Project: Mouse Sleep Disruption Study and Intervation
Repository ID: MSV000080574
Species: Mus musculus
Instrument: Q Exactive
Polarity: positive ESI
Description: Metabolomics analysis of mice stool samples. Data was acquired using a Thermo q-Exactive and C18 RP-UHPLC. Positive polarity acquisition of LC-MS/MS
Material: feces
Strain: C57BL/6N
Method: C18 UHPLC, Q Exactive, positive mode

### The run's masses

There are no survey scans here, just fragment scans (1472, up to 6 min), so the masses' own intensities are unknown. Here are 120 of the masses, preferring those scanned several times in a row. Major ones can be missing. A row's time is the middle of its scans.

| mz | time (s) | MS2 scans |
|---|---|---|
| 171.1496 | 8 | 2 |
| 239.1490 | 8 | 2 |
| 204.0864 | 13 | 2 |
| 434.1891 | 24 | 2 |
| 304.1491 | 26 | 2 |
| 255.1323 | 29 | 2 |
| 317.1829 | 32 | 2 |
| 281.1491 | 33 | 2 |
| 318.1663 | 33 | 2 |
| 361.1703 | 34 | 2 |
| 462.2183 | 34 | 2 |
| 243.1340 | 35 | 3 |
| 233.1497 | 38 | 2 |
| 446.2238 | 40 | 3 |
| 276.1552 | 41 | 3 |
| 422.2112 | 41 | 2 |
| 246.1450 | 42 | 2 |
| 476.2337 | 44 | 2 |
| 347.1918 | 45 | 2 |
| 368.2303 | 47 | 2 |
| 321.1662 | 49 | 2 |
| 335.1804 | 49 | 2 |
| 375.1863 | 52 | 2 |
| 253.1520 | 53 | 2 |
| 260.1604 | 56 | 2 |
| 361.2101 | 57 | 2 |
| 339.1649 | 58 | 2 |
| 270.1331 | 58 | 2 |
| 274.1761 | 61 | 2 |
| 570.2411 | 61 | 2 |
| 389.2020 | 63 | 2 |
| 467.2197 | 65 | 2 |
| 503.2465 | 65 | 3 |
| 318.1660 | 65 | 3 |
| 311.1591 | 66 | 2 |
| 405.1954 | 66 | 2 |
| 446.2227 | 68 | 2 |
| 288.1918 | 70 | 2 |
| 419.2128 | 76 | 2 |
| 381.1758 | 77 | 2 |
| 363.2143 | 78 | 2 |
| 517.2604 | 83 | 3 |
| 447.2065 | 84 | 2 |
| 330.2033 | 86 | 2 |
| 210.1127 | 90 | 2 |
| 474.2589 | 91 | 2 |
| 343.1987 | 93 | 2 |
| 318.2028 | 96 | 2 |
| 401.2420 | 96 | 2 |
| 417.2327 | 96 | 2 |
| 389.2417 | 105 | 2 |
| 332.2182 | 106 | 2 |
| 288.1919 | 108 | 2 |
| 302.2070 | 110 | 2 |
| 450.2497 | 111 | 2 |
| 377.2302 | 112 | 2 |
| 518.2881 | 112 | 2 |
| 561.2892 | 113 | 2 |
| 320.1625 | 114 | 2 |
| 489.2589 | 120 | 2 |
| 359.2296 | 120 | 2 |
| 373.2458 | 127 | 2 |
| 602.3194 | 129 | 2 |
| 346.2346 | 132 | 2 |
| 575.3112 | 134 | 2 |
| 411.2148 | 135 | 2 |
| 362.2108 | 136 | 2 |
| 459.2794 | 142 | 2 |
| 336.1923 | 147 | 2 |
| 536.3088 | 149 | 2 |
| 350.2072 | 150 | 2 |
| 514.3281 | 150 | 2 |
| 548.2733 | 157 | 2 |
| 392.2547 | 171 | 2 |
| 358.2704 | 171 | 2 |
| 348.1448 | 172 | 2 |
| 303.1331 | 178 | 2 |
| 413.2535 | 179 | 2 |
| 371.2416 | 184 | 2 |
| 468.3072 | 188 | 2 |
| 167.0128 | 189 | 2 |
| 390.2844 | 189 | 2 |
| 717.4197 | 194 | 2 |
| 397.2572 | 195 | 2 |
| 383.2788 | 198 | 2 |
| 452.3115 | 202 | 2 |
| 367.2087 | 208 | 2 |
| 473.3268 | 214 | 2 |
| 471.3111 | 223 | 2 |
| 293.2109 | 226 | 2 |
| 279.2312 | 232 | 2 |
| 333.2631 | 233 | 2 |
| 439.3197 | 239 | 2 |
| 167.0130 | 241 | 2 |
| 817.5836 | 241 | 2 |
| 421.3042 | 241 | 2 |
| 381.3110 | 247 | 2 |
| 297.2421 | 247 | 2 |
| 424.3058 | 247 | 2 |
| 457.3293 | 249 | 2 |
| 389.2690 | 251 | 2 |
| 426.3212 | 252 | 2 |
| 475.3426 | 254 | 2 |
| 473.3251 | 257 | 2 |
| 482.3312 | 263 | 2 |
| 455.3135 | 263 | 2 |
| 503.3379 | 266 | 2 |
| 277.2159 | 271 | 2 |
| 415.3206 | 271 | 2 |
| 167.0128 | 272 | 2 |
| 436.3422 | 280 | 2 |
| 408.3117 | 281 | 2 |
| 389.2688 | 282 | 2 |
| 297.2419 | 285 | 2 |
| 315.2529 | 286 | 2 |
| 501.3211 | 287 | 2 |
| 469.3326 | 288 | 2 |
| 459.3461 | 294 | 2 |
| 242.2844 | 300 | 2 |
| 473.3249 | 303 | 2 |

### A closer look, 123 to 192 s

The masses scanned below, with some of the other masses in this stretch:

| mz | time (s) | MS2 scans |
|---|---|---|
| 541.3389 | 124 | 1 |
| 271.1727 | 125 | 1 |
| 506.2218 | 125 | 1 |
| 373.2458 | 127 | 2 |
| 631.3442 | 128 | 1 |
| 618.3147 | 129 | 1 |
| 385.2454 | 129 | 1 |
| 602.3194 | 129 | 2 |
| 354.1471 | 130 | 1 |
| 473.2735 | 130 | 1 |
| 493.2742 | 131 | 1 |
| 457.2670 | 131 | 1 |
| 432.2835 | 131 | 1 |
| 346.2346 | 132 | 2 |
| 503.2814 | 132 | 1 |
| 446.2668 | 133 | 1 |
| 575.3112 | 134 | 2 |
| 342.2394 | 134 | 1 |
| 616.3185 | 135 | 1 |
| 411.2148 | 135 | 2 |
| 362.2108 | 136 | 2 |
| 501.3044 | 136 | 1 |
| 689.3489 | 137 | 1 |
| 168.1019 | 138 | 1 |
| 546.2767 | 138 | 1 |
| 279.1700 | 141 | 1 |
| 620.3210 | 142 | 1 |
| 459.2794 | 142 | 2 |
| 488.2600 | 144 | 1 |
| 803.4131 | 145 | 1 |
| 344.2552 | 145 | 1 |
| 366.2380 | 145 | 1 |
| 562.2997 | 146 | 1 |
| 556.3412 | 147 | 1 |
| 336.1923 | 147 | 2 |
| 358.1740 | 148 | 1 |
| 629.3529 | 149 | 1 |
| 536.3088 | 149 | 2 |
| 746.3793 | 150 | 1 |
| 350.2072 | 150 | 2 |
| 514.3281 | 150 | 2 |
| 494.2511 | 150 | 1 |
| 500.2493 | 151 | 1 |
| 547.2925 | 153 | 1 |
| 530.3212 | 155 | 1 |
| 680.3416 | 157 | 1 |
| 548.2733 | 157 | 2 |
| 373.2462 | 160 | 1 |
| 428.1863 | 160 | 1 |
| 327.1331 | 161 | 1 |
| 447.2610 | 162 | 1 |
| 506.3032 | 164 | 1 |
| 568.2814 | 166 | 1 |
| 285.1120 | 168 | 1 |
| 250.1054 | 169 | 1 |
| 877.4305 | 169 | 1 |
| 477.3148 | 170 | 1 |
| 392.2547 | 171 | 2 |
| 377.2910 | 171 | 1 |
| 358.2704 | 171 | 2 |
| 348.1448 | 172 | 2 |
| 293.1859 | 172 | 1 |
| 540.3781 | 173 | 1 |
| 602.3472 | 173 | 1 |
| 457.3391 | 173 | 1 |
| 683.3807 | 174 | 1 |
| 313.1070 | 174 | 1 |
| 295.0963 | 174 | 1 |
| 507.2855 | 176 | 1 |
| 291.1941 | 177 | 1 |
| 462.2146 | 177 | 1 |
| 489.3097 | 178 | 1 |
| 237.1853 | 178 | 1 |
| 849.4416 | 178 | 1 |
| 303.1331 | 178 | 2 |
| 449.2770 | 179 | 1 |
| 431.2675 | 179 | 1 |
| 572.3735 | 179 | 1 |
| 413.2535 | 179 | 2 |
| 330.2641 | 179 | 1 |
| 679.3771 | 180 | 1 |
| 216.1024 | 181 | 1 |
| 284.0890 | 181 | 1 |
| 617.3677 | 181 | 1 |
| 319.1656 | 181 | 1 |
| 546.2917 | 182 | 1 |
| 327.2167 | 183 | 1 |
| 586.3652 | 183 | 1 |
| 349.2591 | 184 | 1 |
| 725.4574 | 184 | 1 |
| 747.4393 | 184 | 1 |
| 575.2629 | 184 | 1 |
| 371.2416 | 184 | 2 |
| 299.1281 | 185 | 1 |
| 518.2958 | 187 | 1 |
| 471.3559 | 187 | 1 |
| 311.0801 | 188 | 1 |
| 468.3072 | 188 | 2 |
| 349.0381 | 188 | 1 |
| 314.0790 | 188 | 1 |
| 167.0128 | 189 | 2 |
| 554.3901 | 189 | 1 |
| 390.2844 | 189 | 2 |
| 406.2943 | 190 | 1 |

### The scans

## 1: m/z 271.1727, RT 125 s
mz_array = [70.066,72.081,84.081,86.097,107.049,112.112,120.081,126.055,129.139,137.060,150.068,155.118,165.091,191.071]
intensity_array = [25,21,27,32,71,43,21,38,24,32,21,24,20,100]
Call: Low-mass fragments fit 129.139 C7H17N2+, 112.112 C7H14N+, 86.097 C5H12N+, 84.081 C5H10N+, 72.081 C4H10N+, 70.066 C4H8N+. No formula scored well. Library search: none.

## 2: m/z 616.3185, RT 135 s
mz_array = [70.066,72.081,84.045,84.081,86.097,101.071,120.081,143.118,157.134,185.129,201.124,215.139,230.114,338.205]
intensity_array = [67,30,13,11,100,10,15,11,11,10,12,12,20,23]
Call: Low-mass fragments fit 101.071 C4H9N2O+, 86.097 C5H12N+, 84.081 C5H10N+, 84.045 C4H6NO+, 72.081 C4H10N+, 70.066 C4H8N+. No formula scored well. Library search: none.

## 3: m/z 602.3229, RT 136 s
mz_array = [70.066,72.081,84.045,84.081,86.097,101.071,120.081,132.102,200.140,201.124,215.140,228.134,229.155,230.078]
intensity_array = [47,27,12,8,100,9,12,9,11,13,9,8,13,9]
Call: Low-mass fragments fit 101.071 C4H9N2O+, 86.097 C5H12N+, 84.081 C5H10N+, 84.045 C4H6NO+, 72.081 C4H10N+, 70.066 C4H8N+. No formula scored well. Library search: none.

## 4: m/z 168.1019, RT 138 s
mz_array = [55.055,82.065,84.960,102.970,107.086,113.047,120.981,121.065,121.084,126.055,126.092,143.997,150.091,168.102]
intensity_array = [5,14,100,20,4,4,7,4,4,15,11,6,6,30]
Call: The ion is C9H14NO2+. Some main peaks are unassigned, so the spectrum may be mixed.

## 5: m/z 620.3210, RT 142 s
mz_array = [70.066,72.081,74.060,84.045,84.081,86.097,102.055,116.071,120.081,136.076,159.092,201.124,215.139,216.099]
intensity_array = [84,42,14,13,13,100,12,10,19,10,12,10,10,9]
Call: Low-mass fragments fit 159.092 C10H11N2+, 116.071 C5H10NO2+, 102.055 C4H8NO2+, 86.097 C5H12N+, 84.081 C5H10N+, 84.045 C4H6NO+, 74.060 C3H8NO+, 72.081 C4H10N+, 70.066 C4H8N+. No formula scored well. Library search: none.

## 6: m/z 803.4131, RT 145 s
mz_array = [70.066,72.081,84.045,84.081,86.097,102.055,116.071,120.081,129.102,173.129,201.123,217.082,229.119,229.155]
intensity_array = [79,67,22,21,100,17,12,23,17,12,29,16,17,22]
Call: Low-mass fragments fit 116.071 C5H10NO2+, 102.055 C4H8NO2+, 86.097 C5H12N+, 84.081 C5H10N+, 84.045 C4H6NO+, 72.081 C4H10N+, 70.066 C4H8N+. No formula scored well. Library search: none.

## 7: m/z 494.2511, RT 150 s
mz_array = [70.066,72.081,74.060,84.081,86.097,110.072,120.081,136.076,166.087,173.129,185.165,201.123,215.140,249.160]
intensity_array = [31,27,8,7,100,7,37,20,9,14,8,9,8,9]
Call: Low-mass fragments fit 86.097 C5H12N+, 84.081 C5H10N+, 74.060 C3H8NO+, 72.081 C4H10N+, 70.066 C4H8N+. No formula scored well. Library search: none.

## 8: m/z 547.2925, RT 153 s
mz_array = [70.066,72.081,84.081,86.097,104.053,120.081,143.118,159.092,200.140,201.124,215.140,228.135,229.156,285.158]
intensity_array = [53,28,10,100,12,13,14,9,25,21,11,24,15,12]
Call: Low-mass fragments fit 159.092 C10H11N2+, 86.097 C5H12N+, 84.081 C5H10N+, 72.081 C4H10N+, 70.066 C4H8N+. No formula scored well. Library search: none.

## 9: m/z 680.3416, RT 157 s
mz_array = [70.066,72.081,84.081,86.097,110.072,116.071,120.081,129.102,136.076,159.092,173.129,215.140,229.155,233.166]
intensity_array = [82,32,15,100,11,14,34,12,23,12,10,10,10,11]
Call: Low-mass fragments fit 159.092 C10H11N2+, 116.071 C5H10NO2+, 86.097 C5H12N+, 84.081 C5H10N+, 72.081 C4H10N+, 70.066 C4H8N+. No formula scored well. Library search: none.

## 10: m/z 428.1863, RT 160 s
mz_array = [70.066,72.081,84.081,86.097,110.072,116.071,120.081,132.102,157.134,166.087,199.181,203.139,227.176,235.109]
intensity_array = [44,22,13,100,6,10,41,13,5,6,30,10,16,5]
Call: Low-mass fragments fit 116.071 C5H10NO2+, 86.097 C5H12N+, 84.081 C5H10N+, 72.081 C4H10N+, 70.066 C4H8N+. Formula candidates: C15H30N3O11+ 0.09. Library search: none.

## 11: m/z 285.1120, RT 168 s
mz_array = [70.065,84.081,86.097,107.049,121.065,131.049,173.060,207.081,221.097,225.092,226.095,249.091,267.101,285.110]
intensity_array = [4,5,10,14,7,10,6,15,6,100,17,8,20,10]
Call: Precursor loses H2O to 267.101, C2H4O2 to 225.092. Low-mass fragments fit 86.097 C5H12N+, 84.081 C5H10N+. Formula candidates: C9H21N2O6S+ 0.10. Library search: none.

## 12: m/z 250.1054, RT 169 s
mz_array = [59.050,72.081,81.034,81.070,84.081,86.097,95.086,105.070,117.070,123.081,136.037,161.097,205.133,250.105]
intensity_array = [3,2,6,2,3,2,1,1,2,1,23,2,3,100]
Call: Likely formula C11H17NO4 ([M+Na]+, ion C11H17NNaO4+). Estimated probability 0.93.
Peaks:
59.050 C3H7O+
72.081 C4H10N+
81.034 C5H5O+
81.070 C6H9+
84.081 C5H10N+
86.097 C5H12N+
95.086 C7H11+
105.070 C8H9+
117.070 C9H9+
123.081 C8H11O+
136.037 C5H7NNaO2+
161.097 C11H13O+
250.105 C11H17NNaO4+ precursor

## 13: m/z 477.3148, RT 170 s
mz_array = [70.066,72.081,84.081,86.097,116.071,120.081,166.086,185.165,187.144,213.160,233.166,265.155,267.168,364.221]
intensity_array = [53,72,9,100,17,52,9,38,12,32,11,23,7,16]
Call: Low-mass fragments fit 116.071 C5H10NO2+, 86.097 C5H12N+, 84.081 C5H10N+, 72.081 C4H10N+, 70.066 C4H8N+. Formula candidates: C27H45N2O3S+ 0.33. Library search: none.

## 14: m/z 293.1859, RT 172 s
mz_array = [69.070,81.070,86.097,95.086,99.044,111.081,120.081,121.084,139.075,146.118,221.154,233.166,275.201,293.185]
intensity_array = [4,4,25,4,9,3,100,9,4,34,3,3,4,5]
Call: Likely formula C16H24N2O3 ([M+H]+, ion C16H25N2O3+). Estimated probability 0.97. Likely class: Carboxylic acids and derivatives.
Peaks:
69.070 C5H9+
86.097 C5H12N+
95.086 C7H11+
99.044 C5H7O2+
146.118 C7H16NO2+
293.185 C16H25N2O3+ precursor
Possible structures for C16H24N2O3 [M+H]+ (probability):
COC(=O)C(CC(C)C)NC(=O)C(N)Cc1ccccc1, p=20%
none of these, p=80%

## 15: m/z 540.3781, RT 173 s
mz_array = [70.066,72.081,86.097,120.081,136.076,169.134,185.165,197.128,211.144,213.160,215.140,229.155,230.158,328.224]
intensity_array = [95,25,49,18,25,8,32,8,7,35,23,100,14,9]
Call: Likely formula C27H49N5O6 ([M+H]+, ion C27H50N5O6+). Estimated probability 0.99.
Peaks:
70.066 C4H8N+
72.081 C4H10N+
86.097 C5H12N+
136.076 C8H10NO+
169.134 C9H17N2O+
185.165 C10H21N2O+
197.128 C10H17N2O2+
211.144 C11H19N2O2+
213.160 C11H21N2O2+
215.140 C10H19N2O3+
229.155 C11H21N2O3+
328.224 C16H30N3O4+

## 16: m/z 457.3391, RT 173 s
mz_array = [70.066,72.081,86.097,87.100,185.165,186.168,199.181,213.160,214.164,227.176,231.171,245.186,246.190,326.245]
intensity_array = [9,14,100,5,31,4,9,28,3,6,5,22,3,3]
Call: Likely formula C23H44N4O5 ([M+H]+, ion C23H45N4O5+). Estimated probability 1.00.
Peaks:
70.066 C4H8N+
72.081 C4H10N+
86.097 C5H12N+
185.165 C10H21N2O+
199.181 C11H23N2O+
213.160 C11H21N2O2+
227.176 C12H23N2O2+
231.171 C11H23N2O3+
245.186 C12H25N2O3+

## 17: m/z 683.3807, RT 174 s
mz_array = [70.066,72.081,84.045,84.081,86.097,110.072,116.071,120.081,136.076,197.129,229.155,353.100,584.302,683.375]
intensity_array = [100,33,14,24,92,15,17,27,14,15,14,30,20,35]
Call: Low-mass fragments fit 116.071 C5H10NO2+, 86.097 C5H12N+, 84.081 C5H10N+, 84.045 C4H6NO+, 72.081 C4H10N+, 70.066 C4H8N+. No formula scored well. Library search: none.

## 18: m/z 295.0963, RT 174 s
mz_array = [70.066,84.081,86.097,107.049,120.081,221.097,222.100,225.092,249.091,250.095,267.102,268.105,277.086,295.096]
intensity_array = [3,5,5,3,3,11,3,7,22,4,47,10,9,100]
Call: The ion is C18H15O4+. Estimated probability 1.00.
Peaks:
107.049 C7H7O+
221.097 C16H13O+
225.092 C15H13O2+
249.091 C17H13O2+
267.102 C17H15O3+
277.086 C18H13O3+
295.096 C18H15O4+ precursor

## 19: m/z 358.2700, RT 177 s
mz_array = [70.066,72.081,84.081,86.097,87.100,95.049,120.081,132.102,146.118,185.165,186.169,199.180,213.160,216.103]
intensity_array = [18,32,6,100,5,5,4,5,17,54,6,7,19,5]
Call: Likely formula C18H35N3O4 ([M+H]+, ion C18H36N3O4+). Estimated probability 0.95. Likely class: Polypeptides.
Peaks:
70.066 C4H8N+
72.081 C4H10N+
84.081 C5H10N+
86.097 C5H12N+
95.049 C6H7O+
132.102 C6H14NO2+
146.118 C7H16NO2+
185.165 C10H21N2O+
199.180 C11H23N2O+
213.160 C11H21N2O2+

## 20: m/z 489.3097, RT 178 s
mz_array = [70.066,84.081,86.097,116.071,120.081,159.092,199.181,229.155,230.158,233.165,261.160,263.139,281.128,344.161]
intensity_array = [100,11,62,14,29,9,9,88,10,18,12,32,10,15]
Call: Likely formula C26H40N4O5 ([M+H]+, ion C26H41N4O5+). Estimated probability 0.95. Likely class: Polypeptides.
Peaks:
70.066 C4H8N+
84.081 C5H10N+
86.097 C5H12N+
116.071 C5H10NO2+
159.092 C10H11N2+
199.181 C11H23N2O+
229.155 C11H21N2O3+
233.165 C14H21N2O+
261.160 C15H21N2O2+
263.139 C14H19N2O3+
344.161 C18H22N3O4+

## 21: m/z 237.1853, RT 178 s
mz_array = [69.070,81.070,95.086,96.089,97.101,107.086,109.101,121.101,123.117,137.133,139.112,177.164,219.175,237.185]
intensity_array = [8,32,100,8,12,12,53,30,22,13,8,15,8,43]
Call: Likely formula C15H24O2 ([M+H]+, ion C15H25O2+). Estimated probability 0.87.
Peaks:
69.070 C5H9+
81.070 C6H9+
95.086 C7H11+
97.101 C7H13+
107.086 C8H11+
109.101 C8H13+
121.101 C9H13+
123.117 C9H15+
137.133 C10H17+
139.112 C9H15O+
177.164 C13H21+
219.175 C15H23O+
237.185 C15H25O2+ precursor

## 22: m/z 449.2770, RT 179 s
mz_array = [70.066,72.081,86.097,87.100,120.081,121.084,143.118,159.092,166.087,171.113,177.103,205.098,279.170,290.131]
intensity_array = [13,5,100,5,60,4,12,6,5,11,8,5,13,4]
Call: Likely formula C23H36N4O5 ([M+H]+, ion C23H37N4O5+). Estimated probability 0.96. Likely class: Polypeptides.
Peaks:
70.066 C4H8N+
72.081 C4H10N+
86.097 C5H12N+
143.118 C7H15N2O+
159.092 C10H11N2+
166.087 C9H12NO2+
171.113 C8H15N2O2+
177.103 C10H13N2O+
205.098 C11H13N2O2+
279.170 C15H23N2O3+

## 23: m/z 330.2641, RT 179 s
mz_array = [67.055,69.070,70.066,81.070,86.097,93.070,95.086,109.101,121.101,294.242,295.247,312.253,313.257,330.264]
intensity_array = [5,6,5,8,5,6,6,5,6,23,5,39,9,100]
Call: Likely formula C18H35NO4 ([M+H]+, ion C18H36NO4+). Estimated probability 0.81.
Peaks:
67.055 C5H7+
69.070 C5H9+
70.066 C4H8N+
81.070 C6H9+
86.097 C5H12N+
93.070 C7H9+
95.086 C7H11+
109.101 C8H13+
121.101 C9H13+
294.242 C18H32NO2+
312.253 C18H34NO3+
330.264 C18H36NO4+ precursor

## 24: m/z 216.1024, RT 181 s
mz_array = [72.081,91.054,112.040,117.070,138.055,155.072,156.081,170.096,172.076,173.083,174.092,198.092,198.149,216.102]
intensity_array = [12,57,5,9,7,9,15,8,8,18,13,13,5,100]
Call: The ion is C13H14NO2+. Estimated probability 0.99.
Peaks:
91.054 C7H7+
112.040 C5H6NO2+
117.070 C9H9+
138.055 C7H8NO2+
155.072 C11H9N+•
156.081 C11H10N+
170.096 C12H12N+
172.076 C11H10NO+
173.083 C11H11NO+•
174.092 C11H12NO+
198.092 C13H12NO+
216.102 C13H14NO2+ precursor

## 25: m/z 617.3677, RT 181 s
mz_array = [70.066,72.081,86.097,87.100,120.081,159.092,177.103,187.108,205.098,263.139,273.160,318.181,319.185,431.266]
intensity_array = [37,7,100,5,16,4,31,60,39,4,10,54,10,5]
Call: Likely formula C31H48N6O7 ([M+H]+, ion C31H49N6O7+). Estimated probability 0.96. Likely class: Polypeptides.
Peaks:
70.066 C4H8N+
72.081 C4H10N+
86.097 C5H12N+
159.092 C10H11N2+
177.103 C10H13N2O+
187.108 C8H15N2O3+
205.098 C11H13N2O2+
263.139 C14H19N2O3+
273.160 C16H21N2O2+
318.181 C17H24N3O3+
431.266 C23H35N4O4+

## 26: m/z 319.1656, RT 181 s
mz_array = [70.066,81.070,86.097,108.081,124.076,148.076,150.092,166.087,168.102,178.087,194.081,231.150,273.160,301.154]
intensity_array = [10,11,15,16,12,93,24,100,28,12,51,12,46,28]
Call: Likely formula C17H22N2O4 ([M+H]+, ion C17H23N2O4+). Estimated probability 0.93.
Peaks:
70.066 C4H8N+
81.070 C6H9+
86.097 C5H12N+
108.081 C7H10N+
124.076 C7H10NO+
148.076 C9H10NO+
150.092 C9H12NO+
166.087 C9H12NO2+
168.102 C9H14NO2+
178.087 C10H12NO2+
194.081 C10H12NO3+
231.150 C14H19N2O+
273.160 C16H21N2O2+
301.154 C17H21N2O3+

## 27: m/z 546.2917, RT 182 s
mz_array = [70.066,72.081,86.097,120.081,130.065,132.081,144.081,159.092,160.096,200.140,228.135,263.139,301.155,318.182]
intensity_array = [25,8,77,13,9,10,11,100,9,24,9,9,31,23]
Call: Likely formula C27H39N5O7 ([M+H]+, ion C27H40N5O7+). Estimated probability 0.90. Likely class: Polypeptides. A better scan would help confirm this.
Peaks:
70.066 C4H8N+
72.081 C4H10N+
86.097 C5H12N+
130.065 C9H8N+
132.081 C9H10N+
144.081 C10H10N+
159.092 C10H11N2+
200.140 C9H18N3O2+
228.135 C10H18N3O3+
263.139 C14H19N2O3+
301.155 C17H21N2O3+
318.182 C17H24N3O3+

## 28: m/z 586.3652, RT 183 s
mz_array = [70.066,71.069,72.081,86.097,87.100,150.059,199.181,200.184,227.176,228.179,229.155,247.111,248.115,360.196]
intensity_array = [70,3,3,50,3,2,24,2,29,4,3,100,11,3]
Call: Likely formula C28H51N5O6S ([M+H]+, ion C28H52N5O6S+). Estimated probability 0.99. Likely class: Polypeptides.
Peaks:
70.066 C4H8N+
86.097 C5H12N+
199.181 C11H23N2O+
227.176 C12H23N2O2+

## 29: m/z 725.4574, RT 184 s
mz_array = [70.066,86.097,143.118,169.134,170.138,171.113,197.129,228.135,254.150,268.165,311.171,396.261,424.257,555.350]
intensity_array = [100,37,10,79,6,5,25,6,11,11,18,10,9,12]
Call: Likely formula C34H60N8O9 ([M+H]+, ion C34H61N8O9+). Estimated probability 0.97.
Peaks:
70.066 C4H8N+
86.097 C5H12N+
143.118 C7H15N2O+
169.134 C9H17N2O+
171.113 C8H15N2O2+
197.129 C10H17N2O2+
228.135 C10H18N3O3+
254.150 C12H20N3O3+
268.165 C13H22N3O3+

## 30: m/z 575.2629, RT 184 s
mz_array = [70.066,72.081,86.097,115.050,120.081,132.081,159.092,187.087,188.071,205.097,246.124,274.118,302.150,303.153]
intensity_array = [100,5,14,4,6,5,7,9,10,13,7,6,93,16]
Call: The ion is C30H35N6O6+. Estimated probability 0.98. Likely class: Polypeptides.
Peaks:
70.066 C4H8N+
72.081 C4H10N+
86.097 C5H12N+
115.050 C4H7N2O2+
132.081 C9H10N+
159.092 C10H11N2+
187.087 C11H11N2O+
188.071 C11H10NO2+
205.097 C11H13N2O2+
246.124 C13H16N3O2+
274.118 C14H16N3O3+
302.150 C16H20N3O3+

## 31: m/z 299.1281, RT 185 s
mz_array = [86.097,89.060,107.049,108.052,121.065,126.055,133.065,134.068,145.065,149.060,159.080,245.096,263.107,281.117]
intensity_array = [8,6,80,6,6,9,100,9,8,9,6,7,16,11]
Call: Enterolactone, C18H18O4, [M+H]+, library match (level 2). SMILES O=C1OCC(Cc2cccc(O)c2)C1Cc1cccc(O)c1. Class: Lignans, neolignans and related compounds / Furanoid lignans.
Peaks:
107.049 C7H7O+ (*Cc1cccc(O)c1)
121.065 C8H9O+
133.065 C9H9O+
145.065 C10H9O+
149.060 C9H9O2+
159.080 C11H11O+
245.096 C18H13O+
263.107 C18H15O2+
281.117 C18H17O3+

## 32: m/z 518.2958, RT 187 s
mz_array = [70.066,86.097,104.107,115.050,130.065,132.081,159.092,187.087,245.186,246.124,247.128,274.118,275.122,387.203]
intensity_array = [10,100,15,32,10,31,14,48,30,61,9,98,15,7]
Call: Likely formula C26H39N5O6 ([M+H]+, ion C26H40N5O6+). Estimated probability 1.00. Likely class: Polypeptides.
Peaks:
70.066 C4H8N+
86.097 C5H12N+
104.107 C5H14NO+
115.050 C4H7N2O2+
130.065 C9H8N+
132.081 C9H10N+
159.092 C10H11N2+
187.087 C11H11N2O+
245.186 C12H25N2O3+
246.124 C13H16N3O2+
274.118 C14H16N3O3+
387.203 C20H27N4O4+

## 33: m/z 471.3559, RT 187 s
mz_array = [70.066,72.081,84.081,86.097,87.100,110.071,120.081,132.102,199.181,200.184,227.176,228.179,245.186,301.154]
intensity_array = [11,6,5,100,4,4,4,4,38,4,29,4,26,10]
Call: Likely formula C24H46N4O5 ([M+H]+, ion C24H47N4O5+). Estimated probability 0.96.
Peaks:
70.066 C4H8N+
72.081 C4H10N+
84.081 C5H10N+
86.097 C5H12N+
199.181 C11H23N2O+
227.176 C12H23N2O2+
245.186 C12H25N2O3+

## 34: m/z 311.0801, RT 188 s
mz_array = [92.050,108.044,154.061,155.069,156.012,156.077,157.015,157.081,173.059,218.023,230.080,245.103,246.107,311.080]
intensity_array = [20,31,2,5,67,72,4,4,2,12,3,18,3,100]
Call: Level 2: Sulfadimethoxine | C12H14N4O4S | [M+H]+ | COc1cc(NS(=O)(=O)c2ccc(N)cc2)nc(OC)n1 Could also be Sulfadoxine (COc1ncnc(NS(=O)(=O)c2ccc(N)cc2)c1OC). Compound class: Benzenoids / Benzene and substituted derivatives.
Peaks:
92.050 C6H6N+
108.044 C6H6NO+
154.061 C6H8N3O2+
156.012 C6H6NO2S+
156.077 C6H10N3O2+
218.023 C6H8N3O4S+
245.103 C12H13N4O2+
311.080 C12H15N4O4S+ precursor

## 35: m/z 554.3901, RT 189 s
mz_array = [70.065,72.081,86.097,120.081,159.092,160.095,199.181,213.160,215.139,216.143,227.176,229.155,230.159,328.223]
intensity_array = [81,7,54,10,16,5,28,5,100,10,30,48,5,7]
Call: Likely formula C28H51N5O6 ([M+H]+, ion C28H52N5O6+). Estimated probability 0.97. Likely class: Polypeptides.
Peaks:
70.065 C4H8N+
72.081 C4H10N+
86.097 C5H12N+
159.092 C10H11N2+
199.181 C11H23N2O+
213.160 C11H21N2O2+
215.139 C10H19N2O3+
227.176 C12H23N2O2+
229.155 C11H21N2O3+
328.223 C16H30N3O4+

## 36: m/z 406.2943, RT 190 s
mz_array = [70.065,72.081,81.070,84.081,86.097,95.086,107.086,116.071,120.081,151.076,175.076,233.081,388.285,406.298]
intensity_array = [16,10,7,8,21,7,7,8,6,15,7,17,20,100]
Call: Ion formula probably C24H40NO4+. Estimated probability 0.79.
Peaks:
70.065 C4H8N+
72.081 C4H10N+
81.070 C6H9+
84.081 C5H10N+
86.097 C5H12N+
95.086 C7H11+
107.086 C8H11+
116.071 C5H10NO2+
151.076 C9H11O2+
175.076 C11H11O2+
388.285 C24H38NO3+
406.298 C24H40NO4+ precursor

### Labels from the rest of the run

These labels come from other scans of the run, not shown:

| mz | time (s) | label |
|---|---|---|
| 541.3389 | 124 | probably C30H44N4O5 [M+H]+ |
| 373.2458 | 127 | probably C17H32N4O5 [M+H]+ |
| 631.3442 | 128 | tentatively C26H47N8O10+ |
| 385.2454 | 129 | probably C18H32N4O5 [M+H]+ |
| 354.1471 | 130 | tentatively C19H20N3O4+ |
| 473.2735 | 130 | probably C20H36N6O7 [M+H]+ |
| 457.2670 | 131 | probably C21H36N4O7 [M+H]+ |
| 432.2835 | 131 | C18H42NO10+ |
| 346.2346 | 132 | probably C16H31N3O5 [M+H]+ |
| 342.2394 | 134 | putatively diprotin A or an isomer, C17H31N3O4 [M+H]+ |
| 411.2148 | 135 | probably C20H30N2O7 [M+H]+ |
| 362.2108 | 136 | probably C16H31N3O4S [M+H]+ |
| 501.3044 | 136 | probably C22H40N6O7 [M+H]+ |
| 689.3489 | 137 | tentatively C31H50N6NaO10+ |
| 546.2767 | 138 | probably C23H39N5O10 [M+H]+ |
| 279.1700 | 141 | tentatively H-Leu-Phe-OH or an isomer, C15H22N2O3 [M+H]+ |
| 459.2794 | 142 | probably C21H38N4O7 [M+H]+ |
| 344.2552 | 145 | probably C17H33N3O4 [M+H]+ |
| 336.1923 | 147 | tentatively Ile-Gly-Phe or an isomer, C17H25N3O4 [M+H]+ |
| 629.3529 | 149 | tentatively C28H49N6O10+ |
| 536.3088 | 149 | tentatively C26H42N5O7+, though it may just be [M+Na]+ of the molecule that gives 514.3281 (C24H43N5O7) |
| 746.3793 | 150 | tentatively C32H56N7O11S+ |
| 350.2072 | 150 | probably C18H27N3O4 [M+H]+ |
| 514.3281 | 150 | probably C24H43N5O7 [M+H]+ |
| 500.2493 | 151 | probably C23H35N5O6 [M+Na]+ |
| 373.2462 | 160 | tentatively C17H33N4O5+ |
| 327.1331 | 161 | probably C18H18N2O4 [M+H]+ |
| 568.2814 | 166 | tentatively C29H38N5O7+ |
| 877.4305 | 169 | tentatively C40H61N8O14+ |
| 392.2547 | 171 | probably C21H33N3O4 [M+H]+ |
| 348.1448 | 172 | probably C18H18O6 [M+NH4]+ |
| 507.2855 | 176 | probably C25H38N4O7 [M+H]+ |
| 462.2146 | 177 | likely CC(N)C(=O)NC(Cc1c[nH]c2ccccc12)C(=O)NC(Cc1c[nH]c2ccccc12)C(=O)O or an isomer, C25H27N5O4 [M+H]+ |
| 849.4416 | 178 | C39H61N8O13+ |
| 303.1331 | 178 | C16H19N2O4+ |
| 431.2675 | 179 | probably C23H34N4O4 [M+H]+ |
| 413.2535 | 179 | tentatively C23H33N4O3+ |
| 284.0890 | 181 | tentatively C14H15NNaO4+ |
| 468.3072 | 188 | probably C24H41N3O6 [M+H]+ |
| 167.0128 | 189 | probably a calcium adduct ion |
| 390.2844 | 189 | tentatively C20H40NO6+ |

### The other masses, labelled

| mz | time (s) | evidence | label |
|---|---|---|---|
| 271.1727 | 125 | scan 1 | not assigned |
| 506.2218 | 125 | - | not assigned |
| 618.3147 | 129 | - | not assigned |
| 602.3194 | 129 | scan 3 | not assigned |
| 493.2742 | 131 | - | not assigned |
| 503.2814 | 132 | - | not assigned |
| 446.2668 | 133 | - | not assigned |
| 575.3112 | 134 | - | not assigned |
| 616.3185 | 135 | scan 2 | not assigned |
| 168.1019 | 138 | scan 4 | probably C9H14NO2+ (the spectrum may be mixed) |
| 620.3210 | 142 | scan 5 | not assigned |
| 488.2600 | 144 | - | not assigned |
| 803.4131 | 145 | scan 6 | not assigned |
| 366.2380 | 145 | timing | probably [M+Na]+ of the molecule that gives 344.2552 (C17H33N3O4) |
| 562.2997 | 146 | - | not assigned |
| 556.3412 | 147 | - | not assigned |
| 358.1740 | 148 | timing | probably [M+Na]+ of the molecule that gives 336.1923 (tentatively Ile-Gly-Phe or an isomer) |
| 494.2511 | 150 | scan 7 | not assigned |
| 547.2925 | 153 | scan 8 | not assigned |
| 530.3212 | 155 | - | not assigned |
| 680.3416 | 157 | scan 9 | not assigned |
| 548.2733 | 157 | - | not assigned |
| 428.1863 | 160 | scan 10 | not assigned |
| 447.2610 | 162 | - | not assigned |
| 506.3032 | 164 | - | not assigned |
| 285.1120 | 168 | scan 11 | not assigned |
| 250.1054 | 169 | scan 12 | probably C11H17NO4 [M+Na]+ |
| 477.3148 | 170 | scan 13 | not assigned |
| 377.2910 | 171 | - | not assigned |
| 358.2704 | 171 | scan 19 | probably C18H35N3O4 [M+H]+ |
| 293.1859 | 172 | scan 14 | probably C16H24N2O3 [M+H]+ |
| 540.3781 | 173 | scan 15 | probably C27H49N5O6 [M+H]+ |
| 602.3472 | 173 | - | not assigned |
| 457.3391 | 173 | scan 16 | probably C23H44N4O5 [M+H]+ |
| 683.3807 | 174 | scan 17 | not assigned |
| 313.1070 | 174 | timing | probably [M+H-H2O]+ of the molecule that gives 348.1448 (C18H18O6) |
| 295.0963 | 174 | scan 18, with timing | probably [M+H-2H2O]+ of the molecule that gives 348.1448 (C18H18O6) |
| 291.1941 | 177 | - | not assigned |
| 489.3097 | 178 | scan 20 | probably C26H40N4O5 [M+H]+ |
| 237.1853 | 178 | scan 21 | probably C15H24O2 [M+H]+ |
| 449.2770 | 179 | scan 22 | probably C23H36N4O5 [M+H]+ |
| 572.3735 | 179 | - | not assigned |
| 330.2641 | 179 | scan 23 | probably C18H35NO4 [M+H]+ |
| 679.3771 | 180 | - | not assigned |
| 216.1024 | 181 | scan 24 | C13H14NO2+ |
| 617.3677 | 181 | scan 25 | probably C31H48N6O7 [M+H]+ |
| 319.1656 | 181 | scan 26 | probably C17H22N2O4 [M+H]+ |
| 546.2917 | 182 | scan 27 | probably C27H39N5O7 [M+H]+ |
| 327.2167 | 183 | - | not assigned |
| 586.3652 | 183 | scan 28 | probably C28H51N5O6S [M+H]+ |
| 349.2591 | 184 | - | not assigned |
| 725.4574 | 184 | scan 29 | probably C34H60N8O9 [M+H]+ |
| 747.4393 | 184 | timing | probably [M+Na]+ of the molecule that gives 725.4574 (C34H60N8O9) |
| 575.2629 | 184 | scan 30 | C30H35N6O6+ |
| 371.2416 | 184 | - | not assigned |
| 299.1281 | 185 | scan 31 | putatively Enterolactone, C18H18O4 [M+H]+ |
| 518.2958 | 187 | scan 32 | probably C26H39N5O6 [M+H]+ |
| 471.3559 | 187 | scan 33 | probably C24H46N4O5 [M+H]+ |
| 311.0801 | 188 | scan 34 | putatively Sulfadimethoxine or an isomer, C12H14N4O4S [M+H]+, often an added standard |
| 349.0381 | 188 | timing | probably [M+K]+ of the molecule that gives 311.0801 (putatively Sulfadimethoxine or an isomer), often an added standard |
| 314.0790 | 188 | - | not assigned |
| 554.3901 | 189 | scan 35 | probably C28H51N5O6 [M+H]+ |
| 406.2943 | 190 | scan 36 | tentatively C24H40NO4+ |

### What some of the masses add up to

- At 145 s, 2 masses probably come from one molecule, C17H33N3O4: 344.2552 [M+H]+ and 366.2380 [M+Na]+.
- At 147 s, 2 masses probably come from one molecule, tentatively Ile-Gly-Phe or an isomer (C17H25N3O4): 336.1923 [M+H]+ and 358.1740 [M+Na]+.
- At 172 s, 3 masses probably come from one molecule, C18H18O6: 348.1448 [M+NH4]+, 313.1070 [M+H-H2O]+ and 295.0963 [M+H-2H2O]+.
- At 184 s, 2 masses probably come from one molecule, C34H60N8O9: 725.4574 [M+H]+ and 747.4393 [M+Na]+.
- At 188 s, 2 masses probably come from one molecule, putatively Sulfadimethoxine or an isomer (C12H14N4O4S), often an added standard: 311.0801 [M+H]+ and 349.0381 [M+K]+.